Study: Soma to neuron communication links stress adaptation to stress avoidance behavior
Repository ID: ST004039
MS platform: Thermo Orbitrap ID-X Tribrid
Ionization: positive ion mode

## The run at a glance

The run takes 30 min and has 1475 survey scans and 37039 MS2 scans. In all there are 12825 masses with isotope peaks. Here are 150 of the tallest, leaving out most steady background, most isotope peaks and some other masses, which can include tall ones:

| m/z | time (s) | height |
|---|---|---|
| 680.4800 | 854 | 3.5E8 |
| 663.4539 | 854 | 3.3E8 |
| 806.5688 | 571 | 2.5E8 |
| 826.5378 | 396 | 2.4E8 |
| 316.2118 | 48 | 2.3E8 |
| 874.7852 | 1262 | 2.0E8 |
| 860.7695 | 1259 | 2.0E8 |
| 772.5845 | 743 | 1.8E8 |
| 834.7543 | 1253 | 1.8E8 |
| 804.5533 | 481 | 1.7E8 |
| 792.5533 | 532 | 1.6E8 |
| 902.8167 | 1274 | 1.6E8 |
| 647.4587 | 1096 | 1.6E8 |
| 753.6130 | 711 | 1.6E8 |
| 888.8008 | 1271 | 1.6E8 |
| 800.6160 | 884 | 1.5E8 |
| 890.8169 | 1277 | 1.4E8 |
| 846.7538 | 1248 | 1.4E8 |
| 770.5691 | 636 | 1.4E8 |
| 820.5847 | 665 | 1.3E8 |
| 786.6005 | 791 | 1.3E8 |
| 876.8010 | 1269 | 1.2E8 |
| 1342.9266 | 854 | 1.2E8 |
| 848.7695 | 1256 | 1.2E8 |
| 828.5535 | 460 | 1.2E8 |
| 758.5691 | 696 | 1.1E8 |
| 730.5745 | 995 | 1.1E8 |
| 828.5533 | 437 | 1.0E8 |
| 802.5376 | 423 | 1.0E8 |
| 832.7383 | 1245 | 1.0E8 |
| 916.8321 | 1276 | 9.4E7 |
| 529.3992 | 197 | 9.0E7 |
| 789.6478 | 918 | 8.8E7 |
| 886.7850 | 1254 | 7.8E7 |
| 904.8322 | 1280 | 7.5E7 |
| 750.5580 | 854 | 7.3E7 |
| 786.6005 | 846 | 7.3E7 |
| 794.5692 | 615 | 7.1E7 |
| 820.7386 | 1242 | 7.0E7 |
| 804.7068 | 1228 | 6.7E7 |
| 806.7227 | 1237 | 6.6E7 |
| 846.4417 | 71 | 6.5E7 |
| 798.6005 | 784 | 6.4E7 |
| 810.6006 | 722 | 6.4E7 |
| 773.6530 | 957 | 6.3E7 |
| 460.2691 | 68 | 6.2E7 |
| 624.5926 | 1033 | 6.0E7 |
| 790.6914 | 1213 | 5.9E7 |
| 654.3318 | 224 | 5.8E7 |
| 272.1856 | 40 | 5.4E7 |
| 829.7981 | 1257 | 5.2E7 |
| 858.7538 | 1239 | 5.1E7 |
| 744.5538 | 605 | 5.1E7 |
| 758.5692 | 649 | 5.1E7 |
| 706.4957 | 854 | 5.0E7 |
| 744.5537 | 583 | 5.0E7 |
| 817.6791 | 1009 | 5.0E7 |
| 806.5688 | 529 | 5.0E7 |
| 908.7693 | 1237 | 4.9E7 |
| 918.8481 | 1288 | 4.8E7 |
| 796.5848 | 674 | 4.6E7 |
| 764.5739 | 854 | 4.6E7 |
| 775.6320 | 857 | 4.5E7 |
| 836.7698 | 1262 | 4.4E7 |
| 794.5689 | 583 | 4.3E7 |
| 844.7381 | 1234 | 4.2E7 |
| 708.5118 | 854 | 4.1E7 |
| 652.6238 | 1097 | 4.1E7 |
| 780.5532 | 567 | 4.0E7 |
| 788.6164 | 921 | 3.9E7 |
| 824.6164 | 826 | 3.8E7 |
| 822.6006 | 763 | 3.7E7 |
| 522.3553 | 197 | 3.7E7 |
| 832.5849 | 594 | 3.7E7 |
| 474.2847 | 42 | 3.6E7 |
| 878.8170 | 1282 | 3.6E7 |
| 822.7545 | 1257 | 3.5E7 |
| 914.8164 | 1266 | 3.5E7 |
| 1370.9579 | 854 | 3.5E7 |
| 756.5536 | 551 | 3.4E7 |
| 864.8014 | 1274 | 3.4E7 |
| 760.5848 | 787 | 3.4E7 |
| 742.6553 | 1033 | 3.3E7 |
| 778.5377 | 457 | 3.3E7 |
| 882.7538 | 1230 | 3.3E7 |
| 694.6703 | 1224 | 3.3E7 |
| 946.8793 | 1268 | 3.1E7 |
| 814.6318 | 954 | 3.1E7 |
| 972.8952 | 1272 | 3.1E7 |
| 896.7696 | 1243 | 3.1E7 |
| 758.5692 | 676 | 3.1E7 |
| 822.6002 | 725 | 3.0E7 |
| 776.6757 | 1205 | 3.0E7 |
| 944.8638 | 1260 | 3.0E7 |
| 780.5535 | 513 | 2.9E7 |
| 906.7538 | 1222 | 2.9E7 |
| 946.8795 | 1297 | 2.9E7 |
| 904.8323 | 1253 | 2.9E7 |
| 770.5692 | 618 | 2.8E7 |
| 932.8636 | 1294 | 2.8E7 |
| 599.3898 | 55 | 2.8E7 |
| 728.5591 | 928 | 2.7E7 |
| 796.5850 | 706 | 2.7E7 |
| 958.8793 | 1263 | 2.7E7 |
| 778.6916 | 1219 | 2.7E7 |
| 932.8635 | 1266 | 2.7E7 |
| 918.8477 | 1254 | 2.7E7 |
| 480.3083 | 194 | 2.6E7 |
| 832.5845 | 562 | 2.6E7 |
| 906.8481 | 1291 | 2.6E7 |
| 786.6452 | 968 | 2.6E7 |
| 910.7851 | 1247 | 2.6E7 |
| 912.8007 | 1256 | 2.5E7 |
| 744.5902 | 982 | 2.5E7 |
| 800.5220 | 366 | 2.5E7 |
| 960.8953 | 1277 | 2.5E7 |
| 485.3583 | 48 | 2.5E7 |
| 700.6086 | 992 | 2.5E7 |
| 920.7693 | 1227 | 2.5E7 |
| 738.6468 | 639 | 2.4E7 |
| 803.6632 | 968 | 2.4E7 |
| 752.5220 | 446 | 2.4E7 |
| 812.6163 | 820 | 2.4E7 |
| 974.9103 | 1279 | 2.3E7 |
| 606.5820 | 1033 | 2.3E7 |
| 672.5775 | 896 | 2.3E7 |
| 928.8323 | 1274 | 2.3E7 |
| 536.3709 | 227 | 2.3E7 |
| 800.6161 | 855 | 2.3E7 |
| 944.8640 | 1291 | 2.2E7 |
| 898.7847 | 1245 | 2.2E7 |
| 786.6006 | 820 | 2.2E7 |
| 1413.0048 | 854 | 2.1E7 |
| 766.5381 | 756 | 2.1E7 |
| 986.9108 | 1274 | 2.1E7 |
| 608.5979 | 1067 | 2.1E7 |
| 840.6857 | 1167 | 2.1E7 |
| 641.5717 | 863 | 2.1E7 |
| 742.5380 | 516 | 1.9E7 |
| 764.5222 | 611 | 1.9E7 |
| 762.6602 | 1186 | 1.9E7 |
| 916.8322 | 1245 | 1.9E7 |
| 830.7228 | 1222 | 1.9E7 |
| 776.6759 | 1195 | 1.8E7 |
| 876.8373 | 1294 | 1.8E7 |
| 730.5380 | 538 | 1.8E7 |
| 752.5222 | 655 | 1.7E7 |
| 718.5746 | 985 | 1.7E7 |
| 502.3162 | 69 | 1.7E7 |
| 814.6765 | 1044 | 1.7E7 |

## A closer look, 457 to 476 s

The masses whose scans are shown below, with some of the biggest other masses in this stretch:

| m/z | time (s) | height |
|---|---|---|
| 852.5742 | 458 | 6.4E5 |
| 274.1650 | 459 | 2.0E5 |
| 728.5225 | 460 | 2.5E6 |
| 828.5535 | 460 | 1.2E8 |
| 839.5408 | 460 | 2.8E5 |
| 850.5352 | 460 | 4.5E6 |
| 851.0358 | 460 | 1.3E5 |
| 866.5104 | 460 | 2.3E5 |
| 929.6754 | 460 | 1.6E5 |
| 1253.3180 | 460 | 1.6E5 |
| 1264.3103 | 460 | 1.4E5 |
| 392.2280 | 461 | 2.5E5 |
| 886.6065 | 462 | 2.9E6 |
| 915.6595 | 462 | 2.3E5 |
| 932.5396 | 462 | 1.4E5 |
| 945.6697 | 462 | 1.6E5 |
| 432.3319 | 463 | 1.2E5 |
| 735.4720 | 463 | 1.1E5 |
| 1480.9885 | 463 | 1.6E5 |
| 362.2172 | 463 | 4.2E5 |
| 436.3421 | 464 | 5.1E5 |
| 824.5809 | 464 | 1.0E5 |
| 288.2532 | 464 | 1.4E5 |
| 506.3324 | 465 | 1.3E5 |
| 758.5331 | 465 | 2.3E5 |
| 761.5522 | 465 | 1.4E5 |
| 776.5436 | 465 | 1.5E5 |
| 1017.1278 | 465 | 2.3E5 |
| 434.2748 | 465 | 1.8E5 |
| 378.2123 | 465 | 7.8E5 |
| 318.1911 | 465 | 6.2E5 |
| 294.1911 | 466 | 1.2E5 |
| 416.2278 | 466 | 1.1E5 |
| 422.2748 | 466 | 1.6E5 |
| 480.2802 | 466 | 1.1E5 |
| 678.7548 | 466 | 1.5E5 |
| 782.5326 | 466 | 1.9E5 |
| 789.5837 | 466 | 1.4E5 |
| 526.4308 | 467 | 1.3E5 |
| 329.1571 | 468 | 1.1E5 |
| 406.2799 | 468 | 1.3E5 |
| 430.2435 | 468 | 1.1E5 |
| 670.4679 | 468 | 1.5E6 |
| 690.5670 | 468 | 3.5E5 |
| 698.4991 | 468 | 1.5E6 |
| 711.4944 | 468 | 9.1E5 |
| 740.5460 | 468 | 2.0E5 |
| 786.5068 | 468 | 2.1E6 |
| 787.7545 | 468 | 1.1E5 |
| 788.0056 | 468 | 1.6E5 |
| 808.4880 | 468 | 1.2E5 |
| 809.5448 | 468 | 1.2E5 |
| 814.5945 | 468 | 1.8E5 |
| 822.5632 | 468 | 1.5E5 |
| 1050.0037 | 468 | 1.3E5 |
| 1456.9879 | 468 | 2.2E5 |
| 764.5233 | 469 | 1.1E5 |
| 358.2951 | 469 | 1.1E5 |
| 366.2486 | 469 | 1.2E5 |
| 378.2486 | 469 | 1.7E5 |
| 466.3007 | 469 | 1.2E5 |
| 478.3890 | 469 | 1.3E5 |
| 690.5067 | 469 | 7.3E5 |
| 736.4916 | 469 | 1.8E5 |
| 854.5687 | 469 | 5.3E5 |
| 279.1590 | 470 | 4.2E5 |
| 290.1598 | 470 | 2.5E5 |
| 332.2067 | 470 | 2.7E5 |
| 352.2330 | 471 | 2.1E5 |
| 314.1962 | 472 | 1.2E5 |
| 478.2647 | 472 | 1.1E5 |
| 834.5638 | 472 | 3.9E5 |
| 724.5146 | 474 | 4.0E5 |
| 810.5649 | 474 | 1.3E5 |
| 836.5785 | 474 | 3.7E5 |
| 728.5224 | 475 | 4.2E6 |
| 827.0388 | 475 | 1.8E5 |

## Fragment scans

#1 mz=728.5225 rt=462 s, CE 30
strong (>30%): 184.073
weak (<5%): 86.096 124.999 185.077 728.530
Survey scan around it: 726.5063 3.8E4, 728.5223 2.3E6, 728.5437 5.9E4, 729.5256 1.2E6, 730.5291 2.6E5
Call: [M+H]+ of PC 32:3, C40H74NO8P.
Fragment ions:
184.073: C5H15NO4P+
728.530: C40H75NO8P+ precursor

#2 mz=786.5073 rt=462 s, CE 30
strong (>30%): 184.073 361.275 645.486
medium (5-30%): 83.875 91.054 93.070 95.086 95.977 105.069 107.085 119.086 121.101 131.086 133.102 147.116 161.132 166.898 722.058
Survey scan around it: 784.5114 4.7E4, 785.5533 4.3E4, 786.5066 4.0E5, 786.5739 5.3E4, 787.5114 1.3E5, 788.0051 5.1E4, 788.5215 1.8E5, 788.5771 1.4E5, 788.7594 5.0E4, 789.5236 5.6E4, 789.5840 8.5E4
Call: Ion formula C45H73NO8P+; adduct and structure open. Class: Glycerophospholipids.
Fragment ions:
91.054: C7H7+
93.070: C7H9+
95.086: C7H11+
105.069: C8H9+
107.085: C8H11+
119.086: C9H11+
121.101: C9H13+
131.086: C10H11+
147.116: C11H15+
161.132: C12H17+
184.073: C5H15NO4P+
361.275: C26H35N+•
645.486: C43H65O4+

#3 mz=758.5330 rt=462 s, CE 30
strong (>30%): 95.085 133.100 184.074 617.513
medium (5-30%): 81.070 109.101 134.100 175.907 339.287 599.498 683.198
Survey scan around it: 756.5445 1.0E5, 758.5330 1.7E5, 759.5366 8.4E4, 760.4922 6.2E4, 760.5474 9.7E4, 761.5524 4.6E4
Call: Ion formula C41H77NO9P+; adduct and structure open. Class: Glycerophospholipids.
Fragment ions:
81.070: C6H9+
95.085: C7H11+
109.101: C8H13+
133.100: C10H13+
184.074: C5H15NO4P+
617.513: C39H69O5+

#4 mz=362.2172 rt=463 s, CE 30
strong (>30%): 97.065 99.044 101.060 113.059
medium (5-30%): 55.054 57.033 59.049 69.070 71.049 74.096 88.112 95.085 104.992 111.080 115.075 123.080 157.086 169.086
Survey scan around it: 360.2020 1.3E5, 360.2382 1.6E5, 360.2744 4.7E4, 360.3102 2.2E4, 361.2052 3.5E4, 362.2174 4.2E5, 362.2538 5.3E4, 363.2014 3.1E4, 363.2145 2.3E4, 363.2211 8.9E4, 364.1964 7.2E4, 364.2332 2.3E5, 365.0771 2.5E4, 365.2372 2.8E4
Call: Ion formula C17H32NO7+; adduct and structure open.
Fragment ions:
55.054: C4H7+
57.033: C3H5O+
59.049: C3H7O+
69.070: C5H9+
71.049: C4H7O+
95.085: C7H11+
97.065: C6H9O+
99.044: C5H7O2+
101.060: C5H9O2+
111.080: C7H11O+
113.059: C6H9O2+
115.075: C6H11O2+
123.080: C8H11O+
157.086: C8H13O3+
169.086: C9H13O3+

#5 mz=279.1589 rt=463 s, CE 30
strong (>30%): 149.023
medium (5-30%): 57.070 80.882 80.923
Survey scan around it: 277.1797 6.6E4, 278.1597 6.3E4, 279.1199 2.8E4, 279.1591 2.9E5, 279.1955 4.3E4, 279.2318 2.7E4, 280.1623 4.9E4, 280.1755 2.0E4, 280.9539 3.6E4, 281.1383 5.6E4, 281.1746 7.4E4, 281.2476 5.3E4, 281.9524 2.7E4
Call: Ion C16H23O4+, likely [M+H]+ of C16H22O4; structure open. Class: Benzene and substituted derivatives.
Candidates for C16H22O4 [M+H]+, with the chance of each:
0.26 Dibutyl phthalate, CCCCOC(=O)c1ccccc1C(=O)OCCCC
0.15 Diisobutyl phthalate, CC(C)COC(=O)c1ccccc1C(=O)OCC(C)C
0.03 Octyl hydrogen phthalate, CCCCCCCCOC(=O)c1ccccc1C(=O)O
0.56 not listed
Fragment ions:
57.070: C4H9+
149.023: C8H5O3+

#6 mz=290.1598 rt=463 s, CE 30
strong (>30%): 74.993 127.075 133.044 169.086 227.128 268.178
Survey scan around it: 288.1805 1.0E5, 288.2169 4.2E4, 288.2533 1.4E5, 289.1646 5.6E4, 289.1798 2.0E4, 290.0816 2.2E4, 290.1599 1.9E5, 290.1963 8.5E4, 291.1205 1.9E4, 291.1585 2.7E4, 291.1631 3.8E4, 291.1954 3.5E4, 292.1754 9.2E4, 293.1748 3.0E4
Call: Ion C13H24NO6+, likely [M+NH4]+ of C13H20O6; structure open. This scan alone may not settle the call.
Fragment ions:
127.075: C7H11O2+
169.086: C9H13O3+
227.128: C12H19O4+ (loss of CH5NO2)

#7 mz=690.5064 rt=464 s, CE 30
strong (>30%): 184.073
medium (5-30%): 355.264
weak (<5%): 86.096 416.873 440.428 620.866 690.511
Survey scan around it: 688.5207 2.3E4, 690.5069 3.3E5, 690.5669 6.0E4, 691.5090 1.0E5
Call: Lipid: PC 29:1 (C37H72NO8P, [M+H]+).
Fragment ions:
184.073: C5H15NO4P+
355.264: C24H35O2+
690.511: C37H73NO8P+ precursor

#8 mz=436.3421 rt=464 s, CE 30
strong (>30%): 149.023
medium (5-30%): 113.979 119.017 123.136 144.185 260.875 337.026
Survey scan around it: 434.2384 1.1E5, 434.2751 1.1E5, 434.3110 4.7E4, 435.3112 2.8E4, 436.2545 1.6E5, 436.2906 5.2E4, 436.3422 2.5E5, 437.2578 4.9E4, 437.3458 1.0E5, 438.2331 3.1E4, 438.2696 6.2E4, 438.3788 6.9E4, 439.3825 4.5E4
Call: Ion formula probably C26H46NO4+. Some main peaks are unassigned, so the spectrum may be mixed.

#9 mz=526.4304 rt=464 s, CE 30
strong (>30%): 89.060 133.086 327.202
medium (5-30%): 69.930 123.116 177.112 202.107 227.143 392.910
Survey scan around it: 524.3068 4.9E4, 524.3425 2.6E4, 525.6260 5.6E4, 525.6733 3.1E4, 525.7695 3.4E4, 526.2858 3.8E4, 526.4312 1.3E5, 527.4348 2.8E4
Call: Ion formula C27H60NO8+; adduct and structure open. Class: Organooxygen compounds.
Fragment ions:
123.116: C9H15+
202.107: C9H16NO4+
227.143: C16H19O+

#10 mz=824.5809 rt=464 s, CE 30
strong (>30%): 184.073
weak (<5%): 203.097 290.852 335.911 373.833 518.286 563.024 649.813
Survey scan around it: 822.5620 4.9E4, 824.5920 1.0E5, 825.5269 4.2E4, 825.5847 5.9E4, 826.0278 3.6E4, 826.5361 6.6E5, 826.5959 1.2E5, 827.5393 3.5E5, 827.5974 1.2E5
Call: Likely the lipid PC 38:5;O (C46H82NO9P, [M+H]+).
Fragment ions:
184.073: C5H15NO4P+

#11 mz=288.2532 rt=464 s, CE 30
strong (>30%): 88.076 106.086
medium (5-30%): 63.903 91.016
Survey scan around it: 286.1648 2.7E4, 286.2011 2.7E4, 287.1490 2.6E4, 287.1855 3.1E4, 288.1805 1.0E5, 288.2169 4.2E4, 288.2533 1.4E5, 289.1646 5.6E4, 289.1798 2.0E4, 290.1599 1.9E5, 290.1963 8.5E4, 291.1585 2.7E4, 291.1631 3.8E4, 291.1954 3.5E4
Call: [M+H]+ of C16H33NO3; a weak lead is Lauryl diethanolamide, CCCCCCCCCCCC(=O)N(CCO)CCO or something close to it. The spectrum may be mixed.
Candidates for C16H33NO3 [M+H]+, with the chance of each:
0.32 Lauryl diethanolamide, CCCCCCCCCCCC(=O)N(CCO)CCO
0.68 not listed
Fragment ions:
88.076: C4H10NO+
106.086: C4H12NO2+

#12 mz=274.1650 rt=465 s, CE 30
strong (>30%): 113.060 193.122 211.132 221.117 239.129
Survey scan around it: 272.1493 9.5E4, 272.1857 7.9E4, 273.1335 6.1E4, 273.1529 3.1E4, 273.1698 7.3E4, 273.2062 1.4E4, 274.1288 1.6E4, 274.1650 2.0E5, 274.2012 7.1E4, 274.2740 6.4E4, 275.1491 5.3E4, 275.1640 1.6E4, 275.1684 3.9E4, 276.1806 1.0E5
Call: Ion C13H24NO5+, likely [M+NH4]+ of C13H20O5; structure open. This scan alone may not settle the call.
Fragment ions:
113.060: C6H9O2+
193.122: C12H17O2+
211.132: C12H19O3+ (loss of CH5NO2)
221.117: C13H17O3+ (loss of 2 H2O + NH3)

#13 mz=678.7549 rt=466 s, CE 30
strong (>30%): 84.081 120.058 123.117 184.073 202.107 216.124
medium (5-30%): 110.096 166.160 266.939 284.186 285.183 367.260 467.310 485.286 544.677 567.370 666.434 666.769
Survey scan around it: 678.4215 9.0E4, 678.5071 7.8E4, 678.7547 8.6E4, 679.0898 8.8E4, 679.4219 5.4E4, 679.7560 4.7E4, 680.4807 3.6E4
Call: Small ions: 123.117 C9H15+, 110.096 C7H12N+, 84.081 C5H10N+. Possible markers: 84.081 (lysine or pipecolate immonium). The spectrum may be mixed.

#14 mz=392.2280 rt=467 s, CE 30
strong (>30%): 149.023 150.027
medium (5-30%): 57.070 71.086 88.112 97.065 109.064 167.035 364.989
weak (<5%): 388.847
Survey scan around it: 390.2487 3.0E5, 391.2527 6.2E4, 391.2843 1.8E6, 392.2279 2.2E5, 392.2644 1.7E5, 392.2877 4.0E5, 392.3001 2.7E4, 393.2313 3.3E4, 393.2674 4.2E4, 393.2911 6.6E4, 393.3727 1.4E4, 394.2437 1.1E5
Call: Ion formula probably C18H34NO8+. The call may need more than this one scan. The spectrum may be mixed.
Fragment ions:
57.070: C4H9+
71.086: C5H11+
97.065: C6H9O+
109.064: C7H9O+
149.023: C8H5O3+

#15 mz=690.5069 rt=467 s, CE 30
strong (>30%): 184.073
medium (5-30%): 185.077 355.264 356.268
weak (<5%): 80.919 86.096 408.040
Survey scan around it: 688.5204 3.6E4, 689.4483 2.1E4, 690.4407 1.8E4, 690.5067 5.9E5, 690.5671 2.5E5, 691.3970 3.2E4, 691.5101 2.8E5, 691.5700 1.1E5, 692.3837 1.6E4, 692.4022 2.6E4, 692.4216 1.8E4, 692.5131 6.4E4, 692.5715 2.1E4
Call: Level 3: PC 29:1 | C37H72NO8P | [M+H]+.
Fragment ions:
184.073: C5H15NO4P+

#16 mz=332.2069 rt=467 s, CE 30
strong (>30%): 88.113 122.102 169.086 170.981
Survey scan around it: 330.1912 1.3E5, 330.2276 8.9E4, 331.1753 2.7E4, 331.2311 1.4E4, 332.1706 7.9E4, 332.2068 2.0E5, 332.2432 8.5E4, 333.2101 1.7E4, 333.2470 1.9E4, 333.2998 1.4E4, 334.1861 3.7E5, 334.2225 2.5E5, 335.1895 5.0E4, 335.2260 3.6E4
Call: Ion formula probably C16H30NO6+. This scan alone may not settle the call.
Fragment ions:
88.113: C5H14N+
169.086: C9H13O3+

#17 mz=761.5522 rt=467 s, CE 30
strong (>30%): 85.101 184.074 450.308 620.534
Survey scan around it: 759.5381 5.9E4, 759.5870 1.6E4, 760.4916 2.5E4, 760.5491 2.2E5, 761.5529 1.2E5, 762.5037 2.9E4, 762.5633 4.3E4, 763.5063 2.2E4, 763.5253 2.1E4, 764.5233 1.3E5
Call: Ion formula probably C41H79NO9P+. The selected precursor is its M+1 isotope peak.

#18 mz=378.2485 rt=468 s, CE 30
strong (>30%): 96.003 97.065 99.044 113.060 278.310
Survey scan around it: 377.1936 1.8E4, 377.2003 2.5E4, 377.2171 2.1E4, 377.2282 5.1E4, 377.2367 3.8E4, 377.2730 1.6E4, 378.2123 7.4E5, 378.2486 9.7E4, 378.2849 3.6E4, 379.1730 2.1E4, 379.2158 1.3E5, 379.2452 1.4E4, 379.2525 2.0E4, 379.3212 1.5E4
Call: Ion formula probably C18H36NO7+. The spectrum may be mixed.
Fragment ions:
97.065: C6H9O+
99.044: C5H7O2+
113.060: C6H9O2+

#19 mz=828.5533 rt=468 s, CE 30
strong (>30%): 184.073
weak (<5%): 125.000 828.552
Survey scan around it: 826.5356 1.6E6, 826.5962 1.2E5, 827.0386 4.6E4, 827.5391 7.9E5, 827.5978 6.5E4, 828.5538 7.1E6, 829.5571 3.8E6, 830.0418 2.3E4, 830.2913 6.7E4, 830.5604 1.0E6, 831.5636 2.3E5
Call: Ion C48H79NO8P+, likely [M+H]+ of C48H78NO8P; structure open. Class: Glycerophospholipids.
Fragment ions:
184.073: C5H15NO4P+
828.552: C48H79NO8P+ precursor

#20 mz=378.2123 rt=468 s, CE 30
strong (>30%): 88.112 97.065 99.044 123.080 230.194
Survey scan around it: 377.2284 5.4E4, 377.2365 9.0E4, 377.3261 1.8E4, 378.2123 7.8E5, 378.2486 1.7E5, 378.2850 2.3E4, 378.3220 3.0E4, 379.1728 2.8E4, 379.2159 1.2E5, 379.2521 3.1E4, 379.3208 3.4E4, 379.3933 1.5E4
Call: Ion formula probably C17H32NO8+. This scan alone may not settle the call.
Fragment ions:
97.065: C6H9O+
99.044: C5H7O2+
123.080: C8H11O+

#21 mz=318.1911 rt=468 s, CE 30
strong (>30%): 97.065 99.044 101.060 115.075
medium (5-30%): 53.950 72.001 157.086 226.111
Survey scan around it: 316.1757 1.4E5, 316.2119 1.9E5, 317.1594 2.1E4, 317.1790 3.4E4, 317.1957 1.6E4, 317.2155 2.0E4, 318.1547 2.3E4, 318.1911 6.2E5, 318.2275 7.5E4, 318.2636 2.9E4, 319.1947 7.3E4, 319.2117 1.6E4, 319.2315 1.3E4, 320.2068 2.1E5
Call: Ion formula probably C15H28NO6+.
Fragment ions:
97.065: C6H9O+
99.044: C5H7O2+
101.060: C5H9O2+
115.075: C6H11O2+
157.086: C8H13O3+

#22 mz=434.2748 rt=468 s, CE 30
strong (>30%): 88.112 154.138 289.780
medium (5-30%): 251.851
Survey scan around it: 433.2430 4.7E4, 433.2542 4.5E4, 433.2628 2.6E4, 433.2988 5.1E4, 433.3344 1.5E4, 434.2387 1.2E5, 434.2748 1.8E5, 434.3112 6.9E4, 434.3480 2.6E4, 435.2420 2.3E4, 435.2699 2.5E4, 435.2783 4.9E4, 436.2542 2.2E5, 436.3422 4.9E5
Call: Ion formula probably C21H40NO8+. This scan alone may not settle the call. The spectrum may be mixed.
Fragment ions:
88.112: C5H14N+

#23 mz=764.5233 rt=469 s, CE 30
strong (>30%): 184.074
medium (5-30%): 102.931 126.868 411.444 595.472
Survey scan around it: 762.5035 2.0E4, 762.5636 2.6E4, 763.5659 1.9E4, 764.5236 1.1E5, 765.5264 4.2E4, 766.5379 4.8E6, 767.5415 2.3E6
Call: Ion formula probably C43H75NO8P+.
Fragment ions:
184.074: C5H15NO4P+
595.472: C39H63O4+

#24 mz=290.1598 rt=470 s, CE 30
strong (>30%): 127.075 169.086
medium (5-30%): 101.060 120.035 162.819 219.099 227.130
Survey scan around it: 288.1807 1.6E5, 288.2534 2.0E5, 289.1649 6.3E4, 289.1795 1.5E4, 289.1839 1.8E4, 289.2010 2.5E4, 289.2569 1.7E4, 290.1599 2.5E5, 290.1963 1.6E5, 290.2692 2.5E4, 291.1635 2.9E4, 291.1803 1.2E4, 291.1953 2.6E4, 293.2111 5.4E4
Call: Ion formula C13H24NO6+; adduct and structure open.
Fragment ions:
101.060: C5H9O2+
127.075: C7H11O2+
169.086: C9H13O3+

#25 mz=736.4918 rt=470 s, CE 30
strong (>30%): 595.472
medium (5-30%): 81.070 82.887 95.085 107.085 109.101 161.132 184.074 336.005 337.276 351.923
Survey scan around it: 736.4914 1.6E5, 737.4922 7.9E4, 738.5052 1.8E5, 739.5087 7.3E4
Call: Ion formula C41H71NO8P+; adduct and structure open. Class: Glycerophospholipids.
Fragment ions:
81.070: C6H9+
95.085: C7H11+
107.085: C8H11+
109.101: C8H13+
161.132: C12H17+
184.074: C5H15NO4P+
337.276: C24H35N+•
595.472: C39H63O4+

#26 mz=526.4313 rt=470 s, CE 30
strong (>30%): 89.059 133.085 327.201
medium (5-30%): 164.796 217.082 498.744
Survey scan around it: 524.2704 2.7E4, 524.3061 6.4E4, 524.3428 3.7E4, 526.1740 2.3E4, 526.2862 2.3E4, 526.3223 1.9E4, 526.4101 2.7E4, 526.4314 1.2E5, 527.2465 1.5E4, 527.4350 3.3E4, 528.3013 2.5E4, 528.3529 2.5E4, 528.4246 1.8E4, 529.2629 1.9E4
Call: Ion C27H60NO8+, likely [M+NH4]+ of C27H56O8; structure open. Class: Organooxygen compounds.
Fragment ions:
327.201: C14H31O8+

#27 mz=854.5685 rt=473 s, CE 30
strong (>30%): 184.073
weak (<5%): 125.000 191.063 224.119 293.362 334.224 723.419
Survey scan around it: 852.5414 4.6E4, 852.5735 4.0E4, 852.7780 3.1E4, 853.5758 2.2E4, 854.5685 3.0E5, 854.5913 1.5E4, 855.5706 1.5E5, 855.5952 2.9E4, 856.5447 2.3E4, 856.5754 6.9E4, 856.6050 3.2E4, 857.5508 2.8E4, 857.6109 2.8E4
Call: phosphatidylcholine; PC 42:10; C50H80NO8P; [M+H]+.
Fragment ions:
184.073: C5H15NO4P+

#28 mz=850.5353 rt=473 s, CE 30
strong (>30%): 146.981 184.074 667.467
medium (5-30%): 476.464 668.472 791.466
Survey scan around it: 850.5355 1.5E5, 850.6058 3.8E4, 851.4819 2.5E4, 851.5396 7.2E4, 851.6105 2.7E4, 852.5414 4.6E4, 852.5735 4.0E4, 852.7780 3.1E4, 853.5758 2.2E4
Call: Appears at about the same time as scan 19, and the two masses fit one molecule, C48H78NO8P, as [M+H]+ there and [M+Na]+ here. That would make the ion C48H78NNaO8P+.
Fragment ions:
146.981: C2H5NaO4P+

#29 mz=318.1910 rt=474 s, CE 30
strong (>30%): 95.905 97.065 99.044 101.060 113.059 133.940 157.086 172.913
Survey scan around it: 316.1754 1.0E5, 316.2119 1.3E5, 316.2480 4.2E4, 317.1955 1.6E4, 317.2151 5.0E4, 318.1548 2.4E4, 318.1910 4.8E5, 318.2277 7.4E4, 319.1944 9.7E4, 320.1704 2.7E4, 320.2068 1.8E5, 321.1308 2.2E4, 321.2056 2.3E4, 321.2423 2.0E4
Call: Ion formula probably C15H28NO6+.
Fragment ions:
97.065: C6H9O+
99.044: C5H7O2+
101.060: C5H9O2+
113.059: C6H9O2+
157.086: C8H13O3+

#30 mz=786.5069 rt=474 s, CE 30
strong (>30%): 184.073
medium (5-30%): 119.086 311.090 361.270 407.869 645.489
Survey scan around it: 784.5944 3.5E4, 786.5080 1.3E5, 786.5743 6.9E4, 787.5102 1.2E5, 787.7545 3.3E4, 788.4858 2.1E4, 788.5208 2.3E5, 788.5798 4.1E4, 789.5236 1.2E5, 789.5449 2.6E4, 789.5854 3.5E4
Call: Ion formula C45H73NO8P+; adduct and structure open. Class: Glycerophospholipids.
Fragment ions:
119.086: C9H11+
184.073: C5H15NO4P+
311.090: C18H15O5+

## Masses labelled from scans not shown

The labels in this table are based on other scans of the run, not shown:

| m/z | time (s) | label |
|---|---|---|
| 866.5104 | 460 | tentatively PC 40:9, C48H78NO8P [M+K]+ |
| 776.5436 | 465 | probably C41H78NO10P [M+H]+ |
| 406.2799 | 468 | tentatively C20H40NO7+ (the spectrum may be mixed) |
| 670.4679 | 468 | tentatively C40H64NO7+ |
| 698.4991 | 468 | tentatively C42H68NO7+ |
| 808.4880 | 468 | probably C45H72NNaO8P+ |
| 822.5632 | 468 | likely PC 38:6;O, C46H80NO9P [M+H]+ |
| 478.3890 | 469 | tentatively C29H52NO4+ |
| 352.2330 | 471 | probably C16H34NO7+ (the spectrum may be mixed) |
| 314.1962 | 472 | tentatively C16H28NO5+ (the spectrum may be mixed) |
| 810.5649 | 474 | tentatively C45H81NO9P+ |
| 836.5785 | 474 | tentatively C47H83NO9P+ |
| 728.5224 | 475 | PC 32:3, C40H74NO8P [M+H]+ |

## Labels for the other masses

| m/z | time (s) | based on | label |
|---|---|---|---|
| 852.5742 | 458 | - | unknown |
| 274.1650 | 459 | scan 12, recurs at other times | probably C13H20O5 [M+NH4]+ (perhaps background, or a peak's tail) |
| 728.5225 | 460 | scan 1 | PC 32:3, C40H74NO8P [M+H]+ |
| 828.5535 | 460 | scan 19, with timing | probably [M+H]+ of the molecule that gives 866.5104 (tentatively PC 40:9) |
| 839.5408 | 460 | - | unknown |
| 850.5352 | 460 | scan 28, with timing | probably [M+Na]+ of the molecule that gives 866.5104 (tentatively PC 40:9) |
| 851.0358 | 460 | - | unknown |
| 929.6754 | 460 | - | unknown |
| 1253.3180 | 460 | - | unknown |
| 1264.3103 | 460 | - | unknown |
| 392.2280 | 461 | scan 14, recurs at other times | tentatively C18H34NO8+ (the spectrum may be mixed) (perhaps background, or a peak's tail) |
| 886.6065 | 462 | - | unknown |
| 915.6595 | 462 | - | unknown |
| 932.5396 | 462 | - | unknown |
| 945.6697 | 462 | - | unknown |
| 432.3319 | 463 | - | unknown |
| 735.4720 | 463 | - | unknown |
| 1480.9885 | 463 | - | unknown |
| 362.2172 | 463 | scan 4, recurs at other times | C17H32NO7+ (perhaps background, or a peak's tail) |
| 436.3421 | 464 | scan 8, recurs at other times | tentatively C26H46NO4+ (the spectrum may be mixed) (perhaps background, or a peak's tail) |
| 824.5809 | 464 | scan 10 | likely PC 38:5;O, C46H82NO9P [M+H]+ |
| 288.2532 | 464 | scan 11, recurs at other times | tentatively Lauryl diethanolamide or an isomer, C16H33NO3 [M+H]+ (the spectrum may be mixed), usually a lab contaminant (perhaps background, or a peak's tail) |
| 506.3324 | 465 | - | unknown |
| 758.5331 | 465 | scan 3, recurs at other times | C41H77NO9P+ (perhaps background, or a peak's tail) |
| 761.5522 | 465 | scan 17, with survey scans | probably an isotope peak of 760.5486 |
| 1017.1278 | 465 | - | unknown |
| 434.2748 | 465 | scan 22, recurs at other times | tentatively C21H40NO8+ (the spectrum may be mixed) (perhaps background, or a peak's tail) |
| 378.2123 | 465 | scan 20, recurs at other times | tentatively C17H32NO8+ (perhaps background, or a peak's tail) |
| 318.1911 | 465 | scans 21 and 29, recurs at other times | tentatively C15H28NO6+ (perhaps background, or a peak's tail) |
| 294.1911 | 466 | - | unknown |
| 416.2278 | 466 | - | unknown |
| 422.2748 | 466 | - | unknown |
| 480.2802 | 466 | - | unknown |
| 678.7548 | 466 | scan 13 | unknown |
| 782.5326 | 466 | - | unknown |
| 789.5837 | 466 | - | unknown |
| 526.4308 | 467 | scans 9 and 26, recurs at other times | probably C27H56O8 [M+NH4]+ (perhaps background, or a peak's tail) |
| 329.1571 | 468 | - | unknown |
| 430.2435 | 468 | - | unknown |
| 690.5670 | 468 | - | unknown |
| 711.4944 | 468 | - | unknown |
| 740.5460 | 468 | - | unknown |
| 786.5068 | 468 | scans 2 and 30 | C45H73NO8P+ |
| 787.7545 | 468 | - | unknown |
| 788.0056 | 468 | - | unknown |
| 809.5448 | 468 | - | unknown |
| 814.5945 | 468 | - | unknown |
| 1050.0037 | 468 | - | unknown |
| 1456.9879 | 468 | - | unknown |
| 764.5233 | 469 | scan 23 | tentatively C43H75NO8P+ |
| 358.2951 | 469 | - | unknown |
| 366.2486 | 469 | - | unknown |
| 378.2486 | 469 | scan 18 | tentatively C18H36NO7+ (the spectrum may be mixed) |
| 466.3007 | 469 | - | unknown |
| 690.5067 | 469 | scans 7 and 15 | PC 29:1, C37H72NO8P [M+H]+ |
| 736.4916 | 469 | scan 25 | C41H71NO8P+ |
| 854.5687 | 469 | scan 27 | PC 42:10, C50H80NO8P [M+H]+ |
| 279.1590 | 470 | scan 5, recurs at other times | probably C16H22O4 [M+H]+ (perhaps background, or a peak's tail) |
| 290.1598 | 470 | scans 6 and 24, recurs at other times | probably C13H20O6 [M+NH4]+ (perhaps background, or a peak's tail) |
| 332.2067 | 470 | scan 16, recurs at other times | tentatively C16H30NO6+ (perhaps background, or a peak's tail) |
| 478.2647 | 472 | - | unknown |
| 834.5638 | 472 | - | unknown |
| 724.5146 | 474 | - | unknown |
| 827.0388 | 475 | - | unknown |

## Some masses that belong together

- At 460 s, 3 masses probably come from one molecule, tentatively PC 40:9 (C48H78NO8P): 866.5104 [M+K]+, 828.5535 [M+H]+ and 850.5352 [M+Na]+.